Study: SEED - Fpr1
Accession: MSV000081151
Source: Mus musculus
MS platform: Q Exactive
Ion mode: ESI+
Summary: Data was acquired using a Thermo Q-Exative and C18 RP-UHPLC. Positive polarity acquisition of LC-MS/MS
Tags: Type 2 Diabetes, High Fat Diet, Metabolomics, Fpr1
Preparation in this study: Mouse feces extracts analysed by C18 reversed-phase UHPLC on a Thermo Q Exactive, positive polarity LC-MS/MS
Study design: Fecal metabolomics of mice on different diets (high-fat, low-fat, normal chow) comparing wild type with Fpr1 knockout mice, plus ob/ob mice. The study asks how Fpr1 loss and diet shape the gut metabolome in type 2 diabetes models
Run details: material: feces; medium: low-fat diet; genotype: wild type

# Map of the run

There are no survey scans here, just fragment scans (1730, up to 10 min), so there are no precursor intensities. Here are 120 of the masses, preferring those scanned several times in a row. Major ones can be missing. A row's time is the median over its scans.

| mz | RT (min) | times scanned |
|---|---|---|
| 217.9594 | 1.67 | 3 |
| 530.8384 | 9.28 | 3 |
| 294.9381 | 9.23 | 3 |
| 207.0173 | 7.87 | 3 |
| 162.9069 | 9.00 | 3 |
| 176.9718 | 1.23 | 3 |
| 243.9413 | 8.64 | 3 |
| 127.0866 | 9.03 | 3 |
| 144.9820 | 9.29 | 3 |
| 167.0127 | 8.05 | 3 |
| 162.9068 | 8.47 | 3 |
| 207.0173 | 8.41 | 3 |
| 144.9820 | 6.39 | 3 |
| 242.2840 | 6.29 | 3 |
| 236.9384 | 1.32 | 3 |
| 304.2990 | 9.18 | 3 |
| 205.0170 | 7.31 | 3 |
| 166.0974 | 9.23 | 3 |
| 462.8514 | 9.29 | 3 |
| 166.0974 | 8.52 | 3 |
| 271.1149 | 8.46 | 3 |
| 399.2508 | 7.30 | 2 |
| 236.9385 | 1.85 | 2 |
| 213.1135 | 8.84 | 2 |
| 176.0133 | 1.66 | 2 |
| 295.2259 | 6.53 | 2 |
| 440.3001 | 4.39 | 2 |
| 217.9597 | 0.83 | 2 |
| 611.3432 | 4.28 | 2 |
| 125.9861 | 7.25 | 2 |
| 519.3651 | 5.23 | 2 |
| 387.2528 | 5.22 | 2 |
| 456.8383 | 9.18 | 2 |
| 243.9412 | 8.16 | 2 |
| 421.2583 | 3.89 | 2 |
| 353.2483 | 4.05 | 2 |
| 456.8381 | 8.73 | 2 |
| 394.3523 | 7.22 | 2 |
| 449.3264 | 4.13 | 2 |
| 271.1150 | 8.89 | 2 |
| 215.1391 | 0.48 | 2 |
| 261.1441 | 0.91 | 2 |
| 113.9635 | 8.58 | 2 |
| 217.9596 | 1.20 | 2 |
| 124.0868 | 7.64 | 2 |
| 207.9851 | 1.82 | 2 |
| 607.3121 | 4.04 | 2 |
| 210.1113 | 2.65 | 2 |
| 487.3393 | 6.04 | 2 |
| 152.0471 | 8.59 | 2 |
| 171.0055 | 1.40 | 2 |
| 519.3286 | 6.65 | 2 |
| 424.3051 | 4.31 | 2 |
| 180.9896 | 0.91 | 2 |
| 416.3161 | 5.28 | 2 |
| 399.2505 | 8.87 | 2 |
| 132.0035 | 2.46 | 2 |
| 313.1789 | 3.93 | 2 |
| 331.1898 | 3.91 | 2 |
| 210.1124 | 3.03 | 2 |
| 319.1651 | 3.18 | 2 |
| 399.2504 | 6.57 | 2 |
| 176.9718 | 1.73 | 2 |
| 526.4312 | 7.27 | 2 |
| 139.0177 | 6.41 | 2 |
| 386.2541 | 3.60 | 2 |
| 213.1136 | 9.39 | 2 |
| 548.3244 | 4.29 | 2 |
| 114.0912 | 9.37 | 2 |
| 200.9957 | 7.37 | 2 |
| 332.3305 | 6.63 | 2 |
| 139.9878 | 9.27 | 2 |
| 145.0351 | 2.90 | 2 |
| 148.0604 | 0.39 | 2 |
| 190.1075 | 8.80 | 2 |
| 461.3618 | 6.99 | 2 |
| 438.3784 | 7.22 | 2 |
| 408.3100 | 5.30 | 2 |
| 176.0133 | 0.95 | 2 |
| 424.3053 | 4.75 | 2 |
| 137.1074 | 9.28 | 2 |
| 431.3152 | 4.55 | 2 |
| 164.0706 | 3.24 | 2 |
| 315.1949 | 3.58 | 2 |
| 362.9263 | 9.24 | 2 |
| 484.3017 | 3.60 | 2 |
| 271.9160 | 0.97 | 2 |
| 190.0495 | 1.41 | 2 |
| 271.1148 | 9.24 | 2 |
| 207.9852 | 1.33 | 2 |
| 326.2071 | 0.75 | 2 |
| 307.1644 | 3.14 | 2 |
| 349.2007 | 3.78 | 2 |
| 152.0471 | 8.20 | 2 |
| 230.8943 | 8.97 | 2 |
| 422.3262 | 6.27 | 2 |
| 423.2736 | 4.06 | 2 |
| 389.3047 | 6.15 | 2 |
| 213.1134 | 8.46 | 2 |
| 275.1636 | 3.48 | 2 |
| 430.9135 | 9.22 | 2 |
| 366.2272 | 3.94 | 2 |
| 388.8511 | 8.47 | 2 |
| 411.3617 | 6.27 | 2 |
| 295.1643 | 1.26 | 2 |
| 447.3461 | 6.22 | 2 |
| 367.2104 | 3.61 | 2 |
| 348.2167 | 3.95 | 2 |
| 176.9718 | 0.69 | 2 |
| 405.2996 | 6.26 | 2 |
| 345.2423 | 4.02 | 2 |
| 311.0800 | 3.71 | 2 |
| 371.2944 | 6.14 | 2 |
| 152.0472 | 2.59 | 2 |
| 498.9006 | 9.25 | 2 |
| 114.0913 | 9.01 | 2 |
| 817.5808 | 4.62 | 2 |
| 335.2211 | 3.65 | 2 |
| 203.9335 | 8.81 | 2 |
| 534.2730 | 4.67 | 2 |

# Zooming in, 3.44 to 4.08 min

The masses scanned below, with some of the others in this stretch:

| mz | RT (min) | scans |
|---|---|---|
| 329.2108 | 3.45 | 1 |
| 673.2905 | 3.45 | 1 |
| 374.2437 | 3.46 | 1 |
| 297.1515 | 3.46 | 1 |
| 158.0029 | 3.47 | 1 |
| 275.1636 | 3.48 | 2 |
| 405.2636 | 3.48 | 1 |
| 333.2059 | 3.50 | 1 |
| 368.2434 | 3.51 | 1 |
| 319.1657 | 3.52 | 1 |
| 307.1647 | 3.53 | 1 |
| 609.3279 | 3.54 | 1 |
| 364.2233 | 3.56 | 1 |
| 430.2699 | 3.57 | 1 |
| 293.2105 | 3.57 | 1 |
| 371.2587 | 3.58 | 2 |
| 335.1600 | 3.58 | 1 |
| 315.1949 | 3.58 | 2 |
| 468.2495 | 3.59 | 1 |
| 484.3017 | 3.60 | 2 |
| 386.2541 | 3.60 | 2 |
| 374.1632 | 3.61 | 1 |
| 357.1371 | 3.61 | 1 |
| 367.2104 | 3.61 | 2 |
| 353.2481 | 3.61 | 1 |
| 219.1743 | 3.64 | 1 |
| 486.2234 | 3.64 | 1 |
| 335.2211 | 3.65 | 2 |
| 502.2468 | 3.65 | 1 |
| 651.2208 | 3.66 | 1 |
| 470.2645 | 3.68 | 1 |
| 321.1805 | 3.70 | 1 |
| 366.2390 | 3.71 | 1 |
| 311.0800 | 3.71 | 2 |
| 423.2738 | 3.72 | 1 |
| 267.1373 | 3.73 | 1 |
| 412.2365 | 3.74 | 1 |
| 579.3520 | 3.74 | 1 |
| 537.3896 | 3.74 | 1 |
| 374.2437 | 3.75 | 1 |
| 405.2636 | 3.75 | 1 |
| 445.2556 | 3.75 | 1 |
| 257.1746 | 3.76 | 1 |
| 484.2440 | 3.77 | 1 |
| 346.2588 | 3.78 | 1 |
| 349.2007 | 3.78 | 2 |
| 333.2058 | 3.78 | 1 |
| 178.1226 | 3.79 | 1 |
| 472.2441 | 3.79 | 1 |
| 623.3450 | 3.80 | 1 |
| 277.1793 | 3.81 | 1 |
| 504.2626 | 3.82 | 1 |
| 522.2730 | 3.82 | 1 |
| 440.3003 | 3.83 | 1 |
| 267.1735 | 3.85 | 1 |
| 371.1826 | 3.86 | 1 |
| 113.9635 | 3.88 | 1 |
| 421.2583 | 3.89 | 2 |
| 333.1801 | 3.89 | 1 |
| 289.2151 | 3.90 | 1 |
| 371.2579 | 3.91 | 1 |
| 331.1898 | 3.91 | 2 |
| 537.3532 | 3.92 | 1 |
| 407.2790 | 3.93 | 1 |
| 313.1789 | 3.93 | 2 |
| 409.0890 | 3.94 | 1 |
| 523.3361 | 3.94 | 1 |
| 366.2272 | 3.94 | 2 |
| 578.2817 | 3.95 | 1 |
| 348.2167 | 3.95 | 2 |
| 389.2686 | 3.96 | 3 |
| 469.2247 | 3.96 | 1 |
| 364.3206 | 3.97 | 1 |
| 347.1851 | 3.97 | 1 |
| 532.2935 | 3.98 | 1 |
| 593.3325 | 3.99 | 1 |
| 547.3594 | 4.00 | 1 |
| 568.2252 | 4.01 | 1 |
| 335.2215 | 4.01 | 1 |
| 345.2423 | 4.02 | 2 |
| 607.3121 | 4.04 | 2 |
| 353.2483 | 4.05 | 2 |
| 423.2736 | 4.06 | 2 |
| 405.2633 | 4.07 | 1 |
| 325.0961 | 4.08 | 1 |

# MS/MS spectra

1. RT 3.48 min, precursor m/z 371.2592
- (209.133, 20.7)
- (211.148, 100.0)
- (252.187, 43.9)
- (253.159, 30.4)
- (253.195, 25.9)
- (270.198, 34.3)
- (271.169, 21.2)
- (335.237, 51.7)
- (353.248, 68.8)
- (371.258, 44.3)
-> Ion formula C24H35O3+; adduct and structure open. Confidence 0.99.
Annotated peaks:
- 209.133 = C16H17+
- 211.148 = C16H19+
- 252.187 = C19H24+•
- 253.159 = C18H21O+
- 253.195 = C19H25+
- 270.198 = C19H26O+•
- 271.169 = C18H23O2+
- 335.237 = C24H31O+ (2 H2O lost)
- 353.248 = C24H33O2+ (H2O lost)
- 371.258 = precursor

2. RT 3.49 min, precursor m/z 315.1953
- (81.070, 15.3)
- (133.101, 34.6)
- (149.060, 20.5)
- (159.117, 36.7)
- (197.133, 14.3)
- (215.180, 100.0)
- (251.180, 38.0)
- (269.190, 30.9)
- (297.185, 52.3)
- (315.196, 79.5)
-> Ion formula C20H27O3+; adduct and structure open. Confidence 0.99.
Annotated peaks:
- 81.070 = C6H9+
- 133.101 = C10H13+
- 149.060 = C9H9O2+
- 159.117 = C12H15+
- 197.133 = C15H17+
- 215.180 = C16H23+
- 251.180 = C19H23+ (CH2O2 + H2O lost)
- 269.190 = C19H25O+ (CH2O2 lost)
- 297.185 = C20H25O2+ (H2O lost)
- 315.196 = precursor

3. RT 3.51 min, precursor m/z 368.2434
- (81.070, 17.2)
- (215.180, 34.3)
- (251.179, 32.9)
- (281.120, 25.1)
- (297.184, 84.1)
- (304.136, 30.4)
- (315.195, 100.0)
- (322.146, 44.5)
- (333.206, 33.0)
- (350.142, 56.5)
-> Likely formula C20H30O5 ([M+NH4]+, ion C20H34NO5+). Confidence 0.99.
Annotated peaks:
- 81.070 = C6H9+
- 215.180 = C16H23+
- 251.179 = C19H23+
- 297.184 = C20H25O2+
- 315.195 = C20H27O3+ (2 H2O + NH3 lost)
- 333.206 = C20H29O4+ (H2O + NH3 lost)

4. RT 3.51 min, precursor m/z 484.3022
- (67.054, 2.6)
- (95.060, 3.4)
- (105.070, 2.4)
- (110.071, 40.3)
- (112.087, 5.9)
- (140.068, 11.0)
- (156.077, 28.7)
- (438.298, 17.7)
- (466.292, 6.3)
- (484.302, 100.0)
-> Likely formula C24H41N3O7 ([M+H]+, ion C24H42N3O7+). A better scan would help confirm this. Confidence 0.72.
Annotated peaks:
- 67.054 = C5H7+
- 95.060 = C5H7N2+
- 105.070 = C8H9+
- 110.071 = C5H8N3+
- 112.087 = C5H10N3+
- 156.077 = C6H10N3O2+
- 438.298 = C23H40N3O5+ (CH2O2 lost)
- 466.292 = C24H40N3O6+ (H2O lost)
- 484.302 = precursor

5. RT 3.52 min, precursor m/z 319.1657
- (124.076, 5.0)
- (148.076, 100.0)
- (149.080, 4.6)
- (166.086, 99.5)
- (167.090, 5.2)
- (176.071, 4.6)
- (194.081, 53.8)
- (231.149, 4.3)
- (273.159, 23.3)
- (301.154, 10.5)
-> Ion formula C17H23N2O4+; adduct and structure open. Confidence 0.99.
Annotated peaks:
- 124.076 = C7H10NO+
- 148.076 = C9H10NO+
- 166.086 = C9H12NO2+
- 176.071 = C10H10NO2+
- 194.081 = C10H12NO3+
- 231.149 = C14H19N2O+ (C3H4O3 lost)
- 273.159 = C16H21N2O2+ (CH2O2 lost)
- 301.154 = C17H21N2O3+ (H2O lost)

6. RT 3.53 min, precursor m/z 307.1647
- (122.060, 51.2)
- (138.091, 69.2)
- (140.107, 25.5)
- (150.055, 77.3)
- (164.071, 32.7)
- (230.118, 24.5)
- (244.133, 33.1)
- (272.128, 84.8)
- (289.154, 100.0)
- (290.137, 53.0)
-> Ion formula C16H23N2O4+; adduct and structure open. Confidence 0.98.
Annotated peaks:
- 122.060 = C7H8NO+
- 138.091 = C8H12NO+
- 140.107 = C8H14NO+
- 150.055 = C8H8NO2+
- 164.071 = C9H10NO2+
- 230.118 = C14H16NO2+ (C2H7NO2 lost)
- 244.133 = C15H18NO2+ (CH5NO2 lost)
- 272.128 = C16H18NO3+ (H2O + NH3 lost)
- 289.154 = C16H21N2O3+ (H2O lost)

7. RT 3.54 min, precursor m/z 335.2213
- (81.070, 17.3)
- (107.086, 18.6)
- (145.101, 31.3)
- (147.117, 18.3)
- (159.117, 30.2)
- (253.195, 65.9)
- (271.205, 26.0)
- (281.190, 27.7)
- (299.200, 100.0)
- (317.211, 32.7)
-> Level 3: related to the [M+H]+ ion of 12-Ketolithocholic acid, CC(CCC(=O)O)C1CCC2C3CCC4CC(O)CCC4(C)C3CC(=O)C12C, with -C4H8 (-56.0626 Da). That gives C20H30O4 ([M+H]+). The formula is firmer than the structure.
Annotated peaks:
- 81.070 = C6H9+
- 107.086 = C8H11+
- 145.101 = C11H13+
- 147.117 = C11H15+
- 159.117 = C12H15+
- 253.195 = C19H25+
- 271.205 = C19H27O+ (CH2O2 + H2O lost)
- 281.190 = C20H25O+ (3 H2O lost)
- 299.200 = C20H27O2+ (2 H2O lost)
- 317.211 = C20H29O3+ (H2O lost)

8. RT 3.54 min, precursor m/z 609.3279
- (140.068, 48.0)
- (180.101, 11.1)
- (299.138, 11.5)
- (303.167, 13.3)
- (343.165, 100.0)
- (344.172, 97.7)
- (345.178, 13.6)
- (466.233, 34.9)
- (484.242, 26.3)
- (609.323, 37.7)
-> Ion formula C33H45N4O7+; adduct and structure open. Confidence 0.93. Likely class: Tetrapyrroles and derivatives.
Annotated peaks:
- 180.101 = C10H14NO2+
- 299.138 = C17H19N2O3+
- 303.167 = C12H23N4O5+
- 343.165 = C19H23N2O4+
- 344.172 = C16H26NO7+
- 345.178 = C16H27NO7+•
- 466.233 = C26H32N3O5+
- 484.242 = C26H34N3O6+
- 609.323 = precursor

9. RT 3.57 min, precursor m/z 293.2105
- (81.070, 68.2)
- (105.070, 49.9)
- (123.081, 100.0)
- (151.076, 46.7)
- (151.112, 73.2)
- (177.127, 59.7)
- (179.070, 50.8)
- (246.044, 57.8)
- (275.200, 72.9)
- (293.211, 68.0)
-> Ion formula C18H29O3+; adduct and structure open. Confidence 1.00.
Annotated peaks:
- 81.070 = C6H9+
- 105.070 = C8H9+
- 123.081 = C8H11O+
- 151.076 = C9H11O2+
- 151.112 = C10H15O+
- 177.127 = C12H17O+
- 179.070 = C10H11O3+
- 275.200 = C18H27O2+ (H2O lost)
- 293.211 = precursor

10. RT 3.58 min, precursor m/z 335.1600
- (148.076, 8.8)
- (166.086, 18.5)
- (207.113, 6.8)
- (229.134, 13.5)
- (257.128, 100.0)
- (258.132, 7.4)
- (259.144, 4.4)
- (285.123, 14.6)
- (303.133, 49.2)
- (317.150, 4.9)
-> Likely formula C17H22N2O5 ([M+H]+, ion C17H23N2O5+). Confidence 0.94.
Annotated peaks:
- 148.076 = C9H10NO+
- 166.086 = C9H12NO2+
- 207.113 = C11H15N2O2+
- 229.134 = C14H17N2O+
- 257.128 = C15H17N2O2+ (C2H6O3 lost)
- 259.144 = C15H19N2O2+ (C2H4O3 lost)
- 285.123 = C16H17N2O3+
- 303.133 = C16H19N2O4+ (CH4O lost)
- 317.150 = C17H21N2O4+ (H2O lost)

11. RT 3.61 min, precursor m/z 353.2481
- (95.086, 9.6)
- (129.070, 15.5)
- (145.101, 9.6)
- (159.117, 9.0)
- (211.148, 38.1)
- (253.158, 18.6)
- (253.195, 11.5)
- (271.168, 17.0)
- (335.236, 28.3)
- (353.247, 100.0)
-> Ion formula C24H33O2+; adduct and structure open. Confidence 0.94. Likely class: Steroids and steroid derivatives. May be an in-source fragment.
Annotated peaks:
- 95.086 = C7H11+
- 129.070 = C10H9+
- 145.101 = C11H13+
- 159.117 = C12H15+
- 211.148 = C16H19+
- 253.158 = C18H21O+
- 253.195 = C19H25+
- 271.168 = C18H23O2+ (C6H10 lost)
- 335.236 = C24H31O+ (H2O lost)
- 353.247 = precursor

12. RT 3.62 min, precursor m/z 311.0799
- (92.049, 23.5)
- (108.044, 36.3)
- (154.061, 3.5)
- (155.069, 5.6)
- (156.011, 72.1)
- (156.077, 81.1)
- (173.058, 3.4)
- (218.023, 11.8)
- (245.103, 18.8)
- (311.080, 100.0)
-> Neutral formula C12H14N4O4S ([M+H]+); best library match Sulfadimethoxine, SMILES COc1cc(NS(=O)(=O)c2ccc(N)cc2)nc(OC)n1. Could also be Sulfadoxine (COc1ncnc(NS(=O)(=O)c2ccc(N)cc2)c1OC).
Annotated peaks:
- 92.049 = C6H6N+
- 108.044 = C6H6NO+
- 154.061 = C6H8N3O2+
- 156.011 = C6H6NO2S+
- 156.077 = C6H10N3O2+
- 218.023 = C6H8N3O4S+ (C6H7N lost)
- 245.103 = C12H13N4O2+ (H2O2S lost)
- 311.080 = precursor

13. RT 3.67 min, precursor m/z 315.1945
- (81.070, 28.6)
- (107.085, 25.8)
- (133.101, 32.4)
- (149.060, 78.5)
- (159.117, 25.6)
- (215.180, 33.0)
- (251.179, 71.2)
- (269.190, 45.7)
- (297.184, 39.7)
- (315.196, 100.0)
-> Appears at about the same time as scan 3, and the two masses fit one molecule, C20H30O5, as [M+NH4]+ there and [M+H-2H2O]+ here. The ion is then C20H27O3+.
Annotated peaks:
- 81.070 = C6H9+
- 107.085 = C8H11+
- 133.101 = C10H13+
- 149.060 = C9H9O2+
- 159.117 = C12H15+
- 215.180 = C16H23+
- 251.179 = C19H23+ (CH2O2 + H2O lost)
- 269.190 = C19H25O+ (CH2O2 lost)
- 297.184 = C20H25O2+ (H2O lost)
- 315.196 = precursor

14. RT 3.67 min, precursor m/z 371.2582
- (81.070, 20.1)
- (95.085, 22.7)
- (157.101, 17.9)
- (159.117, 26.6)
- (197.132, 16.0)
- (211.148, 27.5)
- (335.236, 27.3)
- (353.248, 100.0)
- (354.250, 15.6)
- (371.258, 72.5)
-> Ion formula C24H35O3+; adduct and structure open. Confidence 1.00. Likely class: Steroids and steroid derivatives.
Annotated peaks:
- 81.070 = C6H9+
- 95.085 = C7H11+
- 157.101 = C12H13+
- 159.117 = C12H15+
- 197.132 = C15H17+
- 211.148 = C16H19+
- 335.236 = C24H31O+ (2 H2O lost)
- 353.248 = C24H33O2+ (H2O lost)
- 371.258 = precursor

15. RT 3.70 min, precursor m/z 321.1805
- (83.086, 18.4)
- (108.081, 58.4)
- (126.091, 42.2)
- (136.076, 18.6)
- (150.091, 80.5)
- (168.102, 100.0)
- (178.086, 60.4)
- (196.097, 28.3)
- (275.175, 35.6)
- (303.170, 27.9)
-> Ion formula C17H25N2O4+; adduct and structure open. Confidence 1.00.
Annotated peaks:
- 83.086 = C6H11+
- 108.081 = C7H10N+
- 126.091 = C7H12NO+
- 136.076 = C8H10NO+
- 150.091 = C9H12NO+
- 168.102 = C9H14NO2+
- 178.086 = C10H12NO2+
- 196.097 = C10H14NO3+
- 275.175 = C16H23N2O2+ (CH2O2 lost)
- 303.170 = C17H23N2O3+ (H2O lost)

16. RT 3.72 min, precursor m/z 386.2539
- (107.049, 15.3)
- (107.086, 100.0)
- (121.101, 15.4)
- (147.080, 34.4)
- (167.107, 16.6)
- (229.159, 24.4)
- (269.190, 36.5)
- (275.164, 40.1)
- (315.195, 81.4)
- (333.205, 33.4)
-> Likely formula C20H32O6 ([M+NH4]+, ion C20H36NO6+). Confidence 0.98. Likely class: Prenol lipids.
Annotated peaks:
- 107.049 = C7H7O+
- 107.086 = C8H11+
- 121.101 = C9H13+
- 147.080 = C10H11O+
- 167.107 = C10H15O2+
- 269.190 = C19H25O+
- 275.164 = C17H23O3+
- 315.195 = C20H27O3+
- 333.205 = C20H29O4+ (2 H2O + NH3 lost)

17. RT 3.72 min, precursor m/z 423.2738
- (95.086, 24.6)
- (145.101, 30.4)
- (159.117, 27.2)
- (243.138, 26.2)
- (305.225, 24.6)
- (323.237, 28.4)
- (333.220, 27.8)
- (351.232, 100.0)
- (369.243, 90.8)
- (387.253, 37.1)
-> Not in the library, but it fragments like 3a-7,12-diketo-cholanic-acid (CC(CCC(=O)O)C1CCC2C3C(=O)CC4CC(O)CCC4(C)C3CC(=O)C12C) offset by +18.0106 = +H2O. Ion formula C24H39O6+. Likely change: water added: a hydrated form, or a less dehydrated ion of the same compound. The formula is firmer than the structure.
Annotated peaks:
- 95.086 = C7H11+
- 145.101 = C11H13+
- 159.117 = C12H15+
- 305.225 = C23H29+
- 323.237 = C23H31O+
- 351.232 = C24H31O2+
- 369.243 = C24H33O3+ (3 H2O lost)
- 387.253 = C24H35O4+ (2 H2O lost)

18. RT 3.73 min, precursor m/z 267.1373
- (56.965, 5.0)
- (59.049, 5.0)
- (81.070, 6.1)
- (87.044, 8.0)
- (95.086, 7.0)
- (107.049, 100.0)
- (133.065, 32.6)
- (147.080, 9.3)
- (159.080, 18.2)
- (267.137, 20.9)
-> Ion formula C18H19O2+; adduct and structure open. Confidence 1.00.
Annotated peaks:
- 59.049 = C3H7O+
- 81.070 = C6H9+
- 87.044 = C4H7O2+
- 95.086 = C7H11+
- 107.049 = C7H7O+
- 133.065 = C9H9O+
- 147.080 = C10H11O+
- 159.080 = C11H11O+
- 267.137 = precursor

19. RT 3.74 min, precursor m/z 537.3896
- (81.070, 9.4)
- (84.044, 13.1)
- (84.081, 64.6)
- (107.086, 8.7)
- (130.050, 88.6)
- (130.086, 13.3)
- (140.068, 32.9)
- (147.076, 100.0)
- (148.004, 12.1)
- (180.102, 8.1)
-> Tentative composition C30H53N2O6+. Confidence 0.60.
Annotated peaks:
- 81.070 = C6H9+
- 84.044 = C4H6NO+
- 84.081 = C5H10N+
- 107.086 = C8H11+
- 130.050 = C5H8NO3+
- 130.086 = C6H12NO2+
- 147.076 = C5H11N2O3+
- 180.102 = C10H14NO2+

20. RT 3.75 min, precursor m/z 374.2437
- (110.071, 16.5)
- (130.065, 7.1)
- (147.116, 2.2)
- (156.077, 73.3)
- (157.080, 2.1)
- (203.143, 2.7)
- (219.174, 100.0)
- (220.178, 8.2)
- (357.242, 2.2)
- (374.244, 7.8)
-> Likely formula C21H31N3O3 ([M+H]+, ion C21H32N3O3+). Confidence 0.98.
Annotated peaks:
- 110.071 = C5H8N3+
- 130.065 = C9H8N+
- 156.077 = C6H10N3O2+
- 219.174 = C15H23O+
- 374.244 = precursor
Chance of each structure for C21H31N3O3 [M+H]+:
- CC(C)(C)c1cc(CNC(Cc2cnc[nH]2)C(=O)O)cc(C(C)(C)C)c1O (in silico) 0.20
- none of these 0.80

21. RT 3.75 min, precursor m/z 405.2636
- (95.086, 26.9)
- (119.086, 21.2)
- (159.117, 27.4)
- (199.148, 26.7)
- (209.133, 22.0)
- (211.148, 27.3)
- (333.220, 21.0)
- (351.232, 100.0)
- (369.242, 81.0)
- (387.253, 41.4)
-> Likely formula C24H36O5 ([M+H]+, ion C24H37O5+). Confidence 0.82. Likely class: Steroids and steroid derivatives.
Annotated peaks:
- 95.086 = C7H11+
- 119.086 = C9H11+
- 159.117 = C12H15+
- 199.148 = C15H19+
- 209.133 = C16H17+
- 211.148 = C16H19+
- 333.220 = C24H29O+
- 351.232 = C24H31O2+ (3 H2O lost)
- 369.242 = C24H33O3+ (2 H2O lost)
- 387.253 = C24H35O4+ (H2O lost)
Chance of each structure for C24H36O5 [M+H]+:
- 12alpha-hydroxy-3,7-diketocholanic acid, CC(CCC(=O)O)C1CCC2C3C(=O)CC4CC(=O)CCC4(C)C3CC(O)C12C 0.15
- 3alpha,12alpha-Dihydroxy-6-oxo-5beta-chol-7-en-24-oic Acid, CC(CCC(=O)O)C1CCC2C3=CC(=O)C4CC(O)CCC4(C)C3CC(O)C21C 0.09
- 6,7-diketolithocholic acid, CC(CCC(=O)O)C1CCC2C3C(=O)C(=O)C4CC(O)CCC4(C)C3CCC12C 0.04
- 3alpha-Hydroxy-1,7-dioxo-5beta-cholan-24-oic Acid, CC(CCC(=O)O)C1CCC2C3C(=O)CC4CC(O)CC(=O)C4(C)C3CCC12C 0.04
- 2beta,3beta-Dihydroxy-6-oxo-5alpha-chol-7-en-24-oic acid, CC(CCC(=O)O)C1CCC2C3=CC(=O)C4CC(O)C(O)CC4(C)C3CCC21C 0.03
- none of these 0.65

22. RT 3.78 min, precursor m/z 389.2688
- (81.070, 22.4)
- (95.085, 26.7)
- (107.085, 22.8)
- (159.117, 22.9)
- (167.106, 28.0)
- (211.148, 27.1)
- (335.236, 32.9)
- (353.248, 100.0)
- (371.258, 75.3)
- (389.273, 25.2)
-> Ion formula C24H37O4+; adduct and structure open. Confidence 1.00. Likely class: Steroids and steroid derivatives.
Annotated peaks:
- 81.070 = C6H9+
- 95.085 = C7H11+
- 107.085 = C8H11+
- 159.117 = C12H15+
- 167.106 = C10H15O2+
- 211.148 = C16H19+
- 335.236 = C24H31O+ (3 H2O lost)
- 353.248 = C24H33O2+ (2 H2O lost)
- 371.258 = C24H35O3+ (H2O lost)

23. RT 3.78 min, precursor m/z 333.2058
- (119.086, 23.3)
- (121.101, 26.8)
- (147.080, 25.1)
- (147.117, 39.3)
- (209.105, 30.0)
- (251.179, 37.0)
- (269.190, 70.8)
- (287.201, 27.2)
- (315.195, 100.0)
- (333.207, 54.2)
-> Ion formula C20H29O4+; adduct and structure open. Confidence 1.00.
Annotated peaks:
- 119.086 = C9H11+
- 121.101 = C9H13+
- 147.080 = C10H11O+
- 147.117 = C11H15+
- 251.179 = C19H23+
- 269.190 = C19H25O+ (CH2O2 + H2O lost)
- 287.201 = C19H27O2+ (CH2O2 lost)
- 315.195 = C20H27O3+ (H2O lost)
- 333.207 = precursor

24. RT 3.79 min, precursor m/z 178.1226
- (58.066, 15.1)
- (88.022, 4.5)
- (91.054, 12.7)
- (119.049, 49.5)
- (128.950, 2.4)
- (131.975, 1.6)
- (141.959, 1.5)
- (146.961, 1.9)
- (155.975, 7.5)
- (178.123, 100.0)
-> Ion formula C11H16NO+; adduct and structure open. Confidence 1.00.
Annotated peaks:
- 58.066 = C3H8N+
- 91.054 = C7H7+ (C4H9NO lost)
- 119.049 = C8H7O+ (C3H9N lost)
- 178.123 = precursor
Chance of each structure for C11H16NO [M]+:
- (3-formylphenyl)methyl-trimethylazanium, C[N+](C)(C)Cc1cccc(C=O)c1 0.34
- (2-formylphenyl)methyl-trimethylazanium, C[N+](C)(C)Cc1ccccc1C=O 0.27
- trimethyl(phenacyl)azanium, C[N+](C)(C)CC(=O)c1ccccc1 0.16
- (4-formylphenyl)methyl-trimethylazanium, C[N+](C)(C)Cc1ccc(C=O)cc1 0.04
- none of these 0.19

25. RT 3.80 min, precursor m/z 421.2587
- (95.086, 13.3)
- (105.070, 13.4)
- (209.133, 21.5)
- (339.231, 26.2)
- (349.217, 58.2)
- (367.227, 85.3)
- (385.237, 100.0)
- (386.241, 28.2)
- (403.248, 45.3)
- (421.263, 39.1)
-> Ion formula C24H37O6+; adduct and structure open. Confidence 1.00. Likely class: Steroids and steroid derivatives.
Annotated peaks:
- 95.086 = C7H11+
- 105.070 = C8H9+
- 209.133 = C16H17+
- 339.231 = C23H31O2+
- 349.217 = C24H29O2+
- 367.227 = C24H31O3+ (3 H2O lost)
- 385.237 = C24H33O4+ (2 H2O lost)
- 403.248 = C24H35O5+ (H2O lost)
- 421.263 = precursor

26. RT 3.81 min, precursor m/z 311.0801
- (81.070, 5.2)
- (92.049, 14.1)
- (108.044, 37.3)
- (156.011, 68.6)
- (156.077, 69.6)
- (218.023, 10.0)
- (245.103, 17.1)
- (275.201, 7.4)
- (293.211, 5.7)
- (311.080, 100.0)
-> Sulfadimethoxine, C12H14N4O4S, [M+H]+, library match (level 2). SMILES COc1cc(NS(=O)(=O)c2ccc(N)cc2)nc(OC)n1 The spectrum does not separate it from Sulfadoxine (COc1ncnc(NS(=O)(=O)c2ccc(N)cc2)c1OC). Belongs to Benzene and substituted derivatives.
Annotated peaks:
- 92.049 = C6H6N+
- 108.044 = C6H6NO+
- 156.011 = C6H6NO2S+
- 156.077 = C6H10N3O2+
- 218.023 = C6H8N3O4S+ (C6H7N lost)
- 245.103 = C12H13N4O2+ (H2O2S lost)
- 311.080 = precursor

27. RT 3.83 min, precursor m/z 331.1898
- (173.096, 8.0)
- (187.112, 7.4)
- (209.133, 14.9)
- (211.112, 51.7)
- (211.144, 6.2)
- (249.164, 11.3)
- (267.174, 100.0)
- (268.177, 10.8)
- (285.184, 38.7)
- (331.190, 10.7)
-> Ion formula C20H27O4+; adduct and structure open. Confidence 1.00.
Annotated peaks:
- 173.096 = C12H13O+
- 187.112 = C13H15O+
- 209.133 = C16H17+
- 211.112 = C15H15O+
- 249.164 = C19H21+
- 267.174 = C19H23O+ (CH2O2 + H2O lost)
- 285.184 = C19H25O2+ (CH2O2 lost)
- 331.190 = precursor

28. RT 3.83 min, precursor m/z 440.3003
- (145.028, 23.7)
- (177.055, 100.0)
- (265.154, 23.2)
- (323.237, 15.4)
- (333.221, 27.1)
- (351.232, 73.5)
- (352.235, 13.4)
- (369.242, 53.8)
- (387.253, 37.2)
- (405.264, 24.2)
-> Likely formula C24H38O6 ([M+NH4]+, ion C24H42NO6+). Confidence 0.98. Likely class: Steroids and steroid derivatives.
Annotated peaks:
- 145.028 = C9H5O2+
- 177.055 = C10H9O3+
- 323.237 = C23H31O+
- 351.232 = C24H31O2+
- 369.242 = C24H33O3+
- 387.253 = C24H35O4+ (2 H2O + NH3 lost)
- 405.264 = C24H37O5+ (H2O + NH3 lost)
Chance of each structure for C24H38O6 [M+NH4]+:
- CC(CCC(=O)O)C1CCC2C3C(O)CC4CC(O)CCC4(C)C3C(O)C(=O)C12C 0.05
- CC(CCC(=O)O)C1CCC2C3C(=O)C(O)C4CC(O)CCC4(C)C3CC(O)C12C 0.05
- none of these 0.90

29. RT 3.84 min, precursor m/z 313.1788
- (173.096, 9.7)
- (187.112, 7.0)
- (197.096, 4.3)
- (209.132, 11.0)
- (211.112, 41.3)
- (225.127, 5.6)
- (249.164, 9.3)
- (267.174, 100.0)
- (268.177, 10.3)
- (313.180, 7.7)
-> Ion formula C20H25O3+; adduct and structure open. Confidence 1.00.
Annotated peaks:
- 173.096 = C12H13O+
- 187.112 = C13H15O+
- 197.096 = C14H13O+
- 209.132 = C16H17+
- 211.112 = C15H15O+
- 225.127 = C16H17O+ (C4H8O2 lost)
- 249.164 = C19H21+ (CH2O2 + H2O lost)
- 267.174 = C19H23O+ (CH2O2 lost)
- 313.180 = precursor

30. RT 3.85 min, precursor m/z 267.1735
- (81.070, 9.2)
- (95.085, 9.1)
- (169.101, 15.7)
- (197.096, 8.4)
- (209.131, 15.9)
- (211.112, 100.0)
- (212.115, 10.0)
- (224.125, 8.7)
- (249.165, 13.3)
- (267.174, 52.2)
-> Ion formula C19H23O+; adduct and structure open. Confidence 0.99.
Annotated peaks:
- 81.070 = C6H9+
- 95.085 = C7H11+
- 169.101 = C13H13+ (C6H10O lost)
- 197.096 = C14H13O+ (C5H10 lost)
- 211.112 = C15H15O+ (C4H8 lost)
- 249.165 = C19H21+ (H2O lost)
- 267.174 = precursor

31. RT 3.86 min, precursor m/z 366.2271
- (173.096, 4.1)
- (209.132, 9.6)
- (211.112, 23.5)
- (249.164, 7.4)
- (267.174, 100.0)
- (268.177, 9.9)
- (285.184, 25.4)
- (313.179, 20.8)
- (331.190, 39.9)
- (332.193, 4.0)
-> Likely formula C20H28O5 ([M+NH4]+, ion C20H32NO5+). Confidence 0.95. Likely class: Prenol lipids.
Annotated peaks:
- 173.096 = C12H13O+
- 249.164 = C19H21+
- 267.174 = C19H23O+
- 285.184 = C19H25O2+
- 313.179 = C20H25O3+ (2 H2O + NH3 lost)
- 331.190 = C20H27O4+ (H2O + NH3 lost)

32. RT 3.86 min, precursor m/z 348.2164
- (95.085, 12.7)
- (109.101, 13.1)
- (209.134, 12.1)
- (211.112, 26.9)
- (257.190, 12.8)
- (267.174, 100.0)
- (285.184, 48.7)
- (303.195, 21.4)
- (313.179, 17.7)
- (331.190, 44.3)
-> Likely formula C20H26O4 ([M+NH4]+, ion C20H30NO4+). Confidence 0.93.
Annotated peaks:
- 95.085 = C7H11+
- 109.101 = C8H13+
- 257.190 = C18H25O+ (C2H5NO3 lost)
- 267.174 = C19H23O+
- 285.184 = C19H25O2+ (CH5NO2 lost)
- 303.195 = C19H27O3+ (CH3NO lost)
- 313.179 = C20H25O3+ (H2O + NH3 lost)
- 331.190 = C20H27O4+ (NH3 lost)
Chance of each structure for C20H26O4 [M+NH4]+:
- 15-Hydroxy-7-oxodehydroabietic acid, CC(C)(O)c1ccc2c(c1)C(=O)CC1C(C)(C(=O)O)CCCC21C 0.12
- C=C1C(=O)C23CCC4C(C)(C(=O)O)CCCC4(C)C2=CCC1(O)C3 0.05
- C=C1C(=O)C23CCC4C5(C)CCCC4(OC5=O)C2(C)CCC1(O)C3 0.04
- none of these 0.79

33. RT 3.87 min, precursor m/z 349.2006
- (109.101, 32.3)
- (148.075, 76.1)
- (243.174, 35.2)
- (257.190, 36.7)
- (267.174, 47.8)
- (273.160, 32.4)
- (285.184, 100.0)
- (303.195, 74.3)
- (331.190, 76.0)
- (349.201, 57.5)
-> Likely formula C20H28O5 ([M+H]+, ion C20H29O5+). Confidence 0.97.
Annotated peaks:
- 109.101 = C8H13+
- 243.174 = C17H23O+
- 257.190 = C18H25O+ (C2H4O4 lost)
- 267.174 = C19H23O+
- 285.184 = C19H25O2+ (CH2O2 + H2O lost)
- 303.195 = C19H27O3+ (CH2O2 lost)
- 331.190 = C20H27O4+ (H2O lost)
- 349.201 = precursor
Chance of each structure for C20H28O5 [M+H]+:
- Gibberellin A53, C=C1CC23CC1(O)CCC2C1(C)CCCC(C)(C(=O)O)C1C3C(=O)O 0.08
- C=C1CC(=O)C2C(C)(C(=O)O)CCCC2(C)C1CCC(C)=CC(=O)O 0.03
- none of these 0.89

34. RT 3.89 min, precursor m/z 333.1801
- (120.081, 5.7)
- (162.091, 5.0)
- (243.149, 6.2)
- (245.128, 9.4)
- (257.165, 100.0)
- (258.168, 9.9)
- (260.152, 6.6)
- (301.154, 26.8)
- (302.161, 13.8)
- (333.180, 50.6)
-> Likely formula C18H24N2O4 ([M+H]+, ion C18H25N2O4+). Confidence 0.98.
Annotated peaks:
- 120.081 = C8H10N+
- 162.091 = C10H12NO+
- 243.149 = C15H19N2O+ (C3H6O3 lost)
- 245.128 = C14H17N2O2+ (C4H8O2 lost)
- 257.165 = C16H21N2O+ (C2H4O3 lost)
- 301.154 = C17H21N2O3+ (CH4O lost)
- 333.180 = precursor

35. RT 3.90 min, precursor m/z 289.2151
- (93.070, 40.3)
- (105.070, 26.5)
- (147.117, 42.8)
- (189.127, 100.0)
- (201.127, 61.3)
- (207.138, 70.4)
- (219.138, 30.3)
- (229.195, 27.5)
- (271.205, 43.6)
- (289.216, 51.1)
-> Ion formula C19H29O2+; adduct and structure open. Confidence 1.00.
Annotated peaks:
- 93.070 = C7H9+
- 105.070 = C8H9+
- 147.117 = C11H15+
- 189.127 = C13H17O+
- 201.127 = C14H17O+ (C5H12O lost)
- 207.138 = C13H19O2+ (C6H10 lost)
- 219.138 = C14H19O2+ (C5H10 lost)
- 229.195 = C17H25+ (C2H4O2 lost)
- 271.205 = C19H27O+ (H2O lost)
- 289.216 = precursor

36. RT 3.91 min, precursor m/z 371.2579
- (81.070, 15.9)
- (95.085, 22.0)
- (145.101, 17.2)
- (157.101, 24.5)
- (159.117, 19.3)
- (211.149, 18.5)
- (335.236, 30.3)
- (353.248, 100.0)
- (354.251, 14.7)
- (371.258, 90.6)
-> Ion formula C24H35O3+; adduct and structure open. Confidence 1.00. Likely class: Steroids and steroid derivatives.
Annotated peaks:
- 81.070 = C6H9+
- 95.085 = C7H11+
- 145.101 = C11H13+
- 157.101 = C12H13+
- 159.117 = C12H15+
- 211.149 = C16H19+
- 335.236 = C24H31O+ (2 H2O lost)
- 353.248 = C24H33O2+ (H2O lost)
- 371.258 = precursor

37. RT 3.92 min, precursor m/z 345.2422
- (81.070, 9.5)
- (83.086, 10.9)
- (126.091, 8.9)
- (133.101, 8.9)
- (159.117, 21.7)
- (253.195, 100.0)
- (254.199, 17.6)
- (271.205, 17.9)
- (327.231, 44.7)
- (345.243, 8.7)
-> Ion formula C22H33O3+; adduct and structure open. Confidence 1.00.
Annotated peaks:
- 81.070 = C6H9+
- 83.086 = C6H11+
- 133.101 = C10H13+
- 159.117 = C12H15+
- 253.195 = C19H25+ (C3H8O3 lost)
- 271.205 = C19H27O+ (C3H6O2 lost)
- 327.231 = C22H31O2+ (H2O lost)
- 345.243 = precursor

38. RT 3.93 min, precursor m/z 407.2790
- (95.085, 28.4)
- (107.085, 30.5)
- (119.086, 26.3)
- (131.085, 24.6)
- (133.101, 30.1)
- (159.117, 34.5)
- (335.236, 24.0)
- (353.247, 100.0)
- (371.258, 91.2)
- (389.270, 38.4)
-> Likely formula C24H38O5 ([M+H]+, ion C24H39O5+). Confidence 0.82. Likely class: Steroids and steroid derivatives.
Annotated peaks:
- 95.085 = C7H11+
- 107.085 = C8H11+
- 119.086 = C9H11+
- 131.085 = C10H11+
- 133.101 = C10H13+
- 159.117 = C12H15+
- 335.236 = C24H31O+
- 353.247 = C24H33O2+ (3 H2O lost)
- 371.258 = C24H35O3+ (2 H2O lost)
- 389.270 = C24H37O4+ (H2O lost)

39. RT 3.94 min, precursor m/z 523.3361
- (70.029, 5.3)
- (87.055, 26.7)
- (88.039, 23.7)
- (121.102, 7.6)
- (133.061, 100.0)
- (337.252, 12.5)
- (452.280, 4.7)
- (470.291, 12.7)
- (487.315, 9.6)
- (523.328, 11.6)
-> Likely formula C28H46N2O7 ([M+H]+, ion C28H47N2O7+). Confidence 0.96. Likely class: Steroids and steroid derivatives.
Annotated peaks:
- 70.029 = C3H4NO+
- 87.055 = C3H7N2O+
- 88.039 = C3H6NO2+
- 121.102 = C9H13+
- 133.061 = C4H9N2O3+
- 452.280 = C28H38NO4+
- 470.291 = C28H40NO5+ (2 H2O + NH3 lost)
- 487.315 = C28H43N2O5+ (2 H2O lost)

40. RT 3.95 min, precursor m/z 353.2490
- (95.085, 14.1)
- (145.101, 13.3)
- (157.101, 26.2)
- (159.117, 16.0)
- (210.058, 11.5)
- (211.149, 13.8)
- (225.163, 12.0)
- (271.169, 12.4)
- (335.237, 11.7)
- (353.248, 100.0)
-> Ion formula C24H33O2+; adduct and structure open. Confidence 0.99. Likely class: Steroids and steroid derivatives. May be an in-source fragment.
Annotated peaks:
- 95.085 = C7H11+
- 145.101 = C11H13+
- 157.101 = C12H13+
- 159.117 = C12H15+
- 211.149 = C16H19+
- 225.163 = C17H21+
- 271.169 = C18H23O2+ (C6H10 lost)
- 335.237 = C24H31O+ (H2O lost)
- 353.248 = precursor

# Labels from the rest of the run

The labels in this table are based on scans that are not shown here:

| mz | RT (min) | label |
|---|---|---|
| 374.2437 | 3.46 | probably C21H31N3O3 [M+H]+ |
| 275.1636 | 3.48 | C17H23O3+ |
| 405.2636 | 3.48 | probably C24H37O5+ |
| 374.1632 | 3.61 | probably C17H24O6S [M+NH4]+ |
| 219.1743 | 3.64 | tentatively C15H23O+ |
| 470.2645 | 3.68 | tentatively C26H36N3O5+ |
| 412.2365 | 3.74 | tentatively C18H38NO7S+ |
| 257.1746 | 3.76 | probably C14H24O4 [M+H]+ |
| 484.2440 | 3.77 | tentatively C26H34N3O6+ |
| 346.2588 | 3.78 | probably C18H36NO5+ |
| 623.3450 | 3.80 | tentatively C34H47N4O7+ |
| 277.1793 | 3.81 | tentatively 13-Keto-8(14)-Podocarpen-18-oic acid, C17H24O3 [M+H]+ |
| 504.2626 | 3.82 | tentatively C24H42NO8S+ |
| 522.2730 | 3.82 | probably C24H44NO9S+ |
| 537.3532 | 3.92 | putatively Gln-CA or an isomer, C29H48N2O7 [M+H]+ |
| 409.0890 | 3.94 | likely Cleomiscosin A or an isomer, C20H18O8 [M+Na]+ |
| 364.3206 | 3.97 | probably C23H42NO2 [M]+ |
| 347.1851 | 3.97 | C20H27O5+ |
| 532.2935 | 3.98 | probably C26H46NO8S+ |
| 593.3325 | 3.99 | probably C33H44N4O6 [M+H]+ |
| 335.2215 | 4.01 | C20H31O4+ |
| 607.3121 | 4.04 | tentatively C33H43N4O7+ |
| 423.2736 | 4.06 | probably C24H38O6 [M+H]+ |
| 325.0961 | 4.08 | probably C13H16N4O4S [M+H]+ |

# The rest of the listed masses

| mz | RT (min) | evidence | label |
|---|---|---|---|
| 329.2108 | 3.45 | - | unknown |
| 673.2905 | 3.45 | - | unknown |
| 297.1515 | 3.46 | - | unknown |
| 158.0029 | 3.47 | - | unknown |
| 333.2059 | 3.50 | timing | probably [M+H-H2O]+ of the molecule that gives 368.2434 (C20H30O5) |
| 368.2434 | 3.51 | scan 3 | probably C20H30O5 [M+NH4]+ |
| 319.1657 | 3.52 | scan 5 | C17H23N2O4+ |
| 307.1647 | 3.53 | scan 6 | C16H23N2O4+ |
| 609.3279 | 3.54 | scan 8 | C33H45N4O7+ |
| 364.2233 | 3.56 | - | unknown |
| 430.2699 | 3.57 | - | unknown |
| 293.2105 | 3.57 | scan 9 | C18H29O3+ |
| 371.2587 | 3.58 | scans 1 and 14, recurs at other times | C24H35O3+ (perhaps background, or a peak's tail) |
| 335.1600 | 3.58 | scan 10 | probably C17H22N2O5 [M+H]+ |
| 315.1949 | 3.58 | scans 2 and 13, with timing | probably [M+H-2H2O]+ of the molecule that gives 368.2434 (C20H30O5) |
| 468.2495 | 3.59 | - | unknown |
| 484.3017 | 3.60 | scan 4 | probably C24H41N3O7 [M+H]+ |
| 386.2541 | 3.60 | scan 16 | probably C20H32O6 [M+NH4]+ |
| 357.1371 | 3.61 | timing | probably [M+H]+ of the molecule that gives 374.1632 (C17H24O6S) |
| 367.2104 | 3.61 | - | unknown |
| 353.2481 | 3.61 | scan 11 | C24H33O2+ |
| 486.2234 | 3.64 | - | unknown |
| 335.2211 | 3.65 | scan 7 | probably C20H30O4 [M+H]+ |
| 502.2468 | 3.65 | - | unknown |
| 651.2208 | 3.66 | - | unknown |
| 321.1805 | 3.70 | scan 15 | C17H25N2O4+ |
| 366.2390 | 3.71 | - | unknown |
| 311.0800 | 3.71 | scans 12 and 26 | putatively Sulfadimethoxine or an isomer, C12H14N4O4S [M+H]+, often an added standard |
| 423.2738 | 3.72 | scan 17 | C24H39O6+ |
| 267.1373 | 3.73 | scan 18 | C18H19O2+ |
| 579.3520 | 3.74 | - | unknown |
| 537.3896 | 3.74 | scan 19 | tentatively C30H53N2O6+ |
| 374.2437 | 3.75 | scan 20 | probably C21H31N3O3 [M+H]+ |
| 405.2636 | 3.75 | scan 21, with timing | probably [M+H-H2O]+ of the molecule that gives 440.3003 (C24H38O6) |
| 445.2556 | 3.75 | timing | probably [M+Na]+ of the molecule that gives 440.3003 (C24H38O6) |
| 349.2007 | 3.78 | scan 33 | probably C20H28O5 [M+H]+ |
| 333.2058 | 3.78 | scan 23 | C20H29O4+ |
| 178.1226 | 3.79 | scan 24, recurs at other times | C11H16NO+ (perhaps background, or a peak's tail) |
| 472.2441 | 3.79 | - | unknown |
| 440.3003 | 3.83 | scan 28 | probably C24H38O6 [M+NH4]+ |
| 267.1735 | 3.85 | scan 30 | C19H23O+ |
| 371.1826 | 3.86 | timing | probably [M+Na]+ of the molecule that gives 349.2007 (C20H28O5) |
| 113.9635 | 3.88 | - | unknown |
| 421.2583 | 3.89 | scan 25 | C24H37O6+ |
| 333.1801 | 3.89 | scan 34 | probably C18H24N2O4 [M+H]+ |
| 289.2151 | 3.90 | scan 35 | C19H29O2+ |
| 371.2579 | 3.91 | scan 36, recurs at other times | C24H35O3+ (perhaps background, or a peak's tail) |
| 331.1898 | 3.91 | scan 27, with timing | probably [M+H-H2O]+ of the molecule that gives 366.2272 (C20H28O5) |
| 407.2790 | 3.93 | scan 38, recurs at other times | probably C24H38O5 [M+H]+ (perhaps background, or a peak's tail) |
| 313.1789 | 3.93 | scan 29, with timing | probably [M+H-2H2O]+ of the molecule that gives 366.2272 (C20H28O5) |
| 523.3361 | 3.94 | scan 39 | probably C28H46N2O7 [M+H]+ |
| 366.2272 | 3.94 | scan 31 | probably C20H28O5 [M+NH4]+ |
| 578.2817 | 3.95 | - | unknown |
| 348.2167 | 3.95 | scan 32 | probably C20H26O4 [M+NH4]+ |
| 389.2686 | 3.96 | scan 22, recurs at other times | C24H37O4+ (perhaps background, or a peak's tail) |
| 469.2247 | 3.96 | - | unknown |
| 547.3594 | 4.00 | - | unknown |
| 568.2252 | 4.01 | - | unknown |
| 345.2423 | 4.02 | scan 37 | C22H33O3+ |
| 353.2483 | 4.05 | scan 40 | C24H33O2+ |
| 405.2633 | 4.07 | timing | probably [M+H-H2O]+ of the molecule that gives 423.2736 (C24H38O6) |

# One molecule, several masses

- At 3.51 min, 3 masses probably come from one molecule, C20H30O5: 368.2434 [M+NH4]+, 333.2059 [M+H-H2O]+ and 315.1949 [M+H-2H2O]+.
- At 3.61 min, 2 masses probably come from one molecule, C17H24O6S: 374.1632 [M+NH4]+ and 357.1371 [M+H]+.
- At 3.78 min, 2 masses probably come from one molecule, C20H28O5: 349.2007 [M+H]+ and 371.1826 [M+Na]+.
- At 3.83 min, 3 masses probably come from one molecule, C24H38O6: 440.3003 [M+NH4]+, 445.2556 [M+Na]+ and 405.2636 [M+H-H2O]+.
- At 3.94 min, 3 masses probably come from one molecule, C20H28O5: 366.2272 [M+NH4]+, 331.1898 [M+H-H2O]+ and 313.1789 [M+H-2H2O]+.
- At 4.06 min, 2 masses probably come from one molecule, C24H38O6: 423.2736 [M+H]+ and 405.2633 [M+H-H2O]+.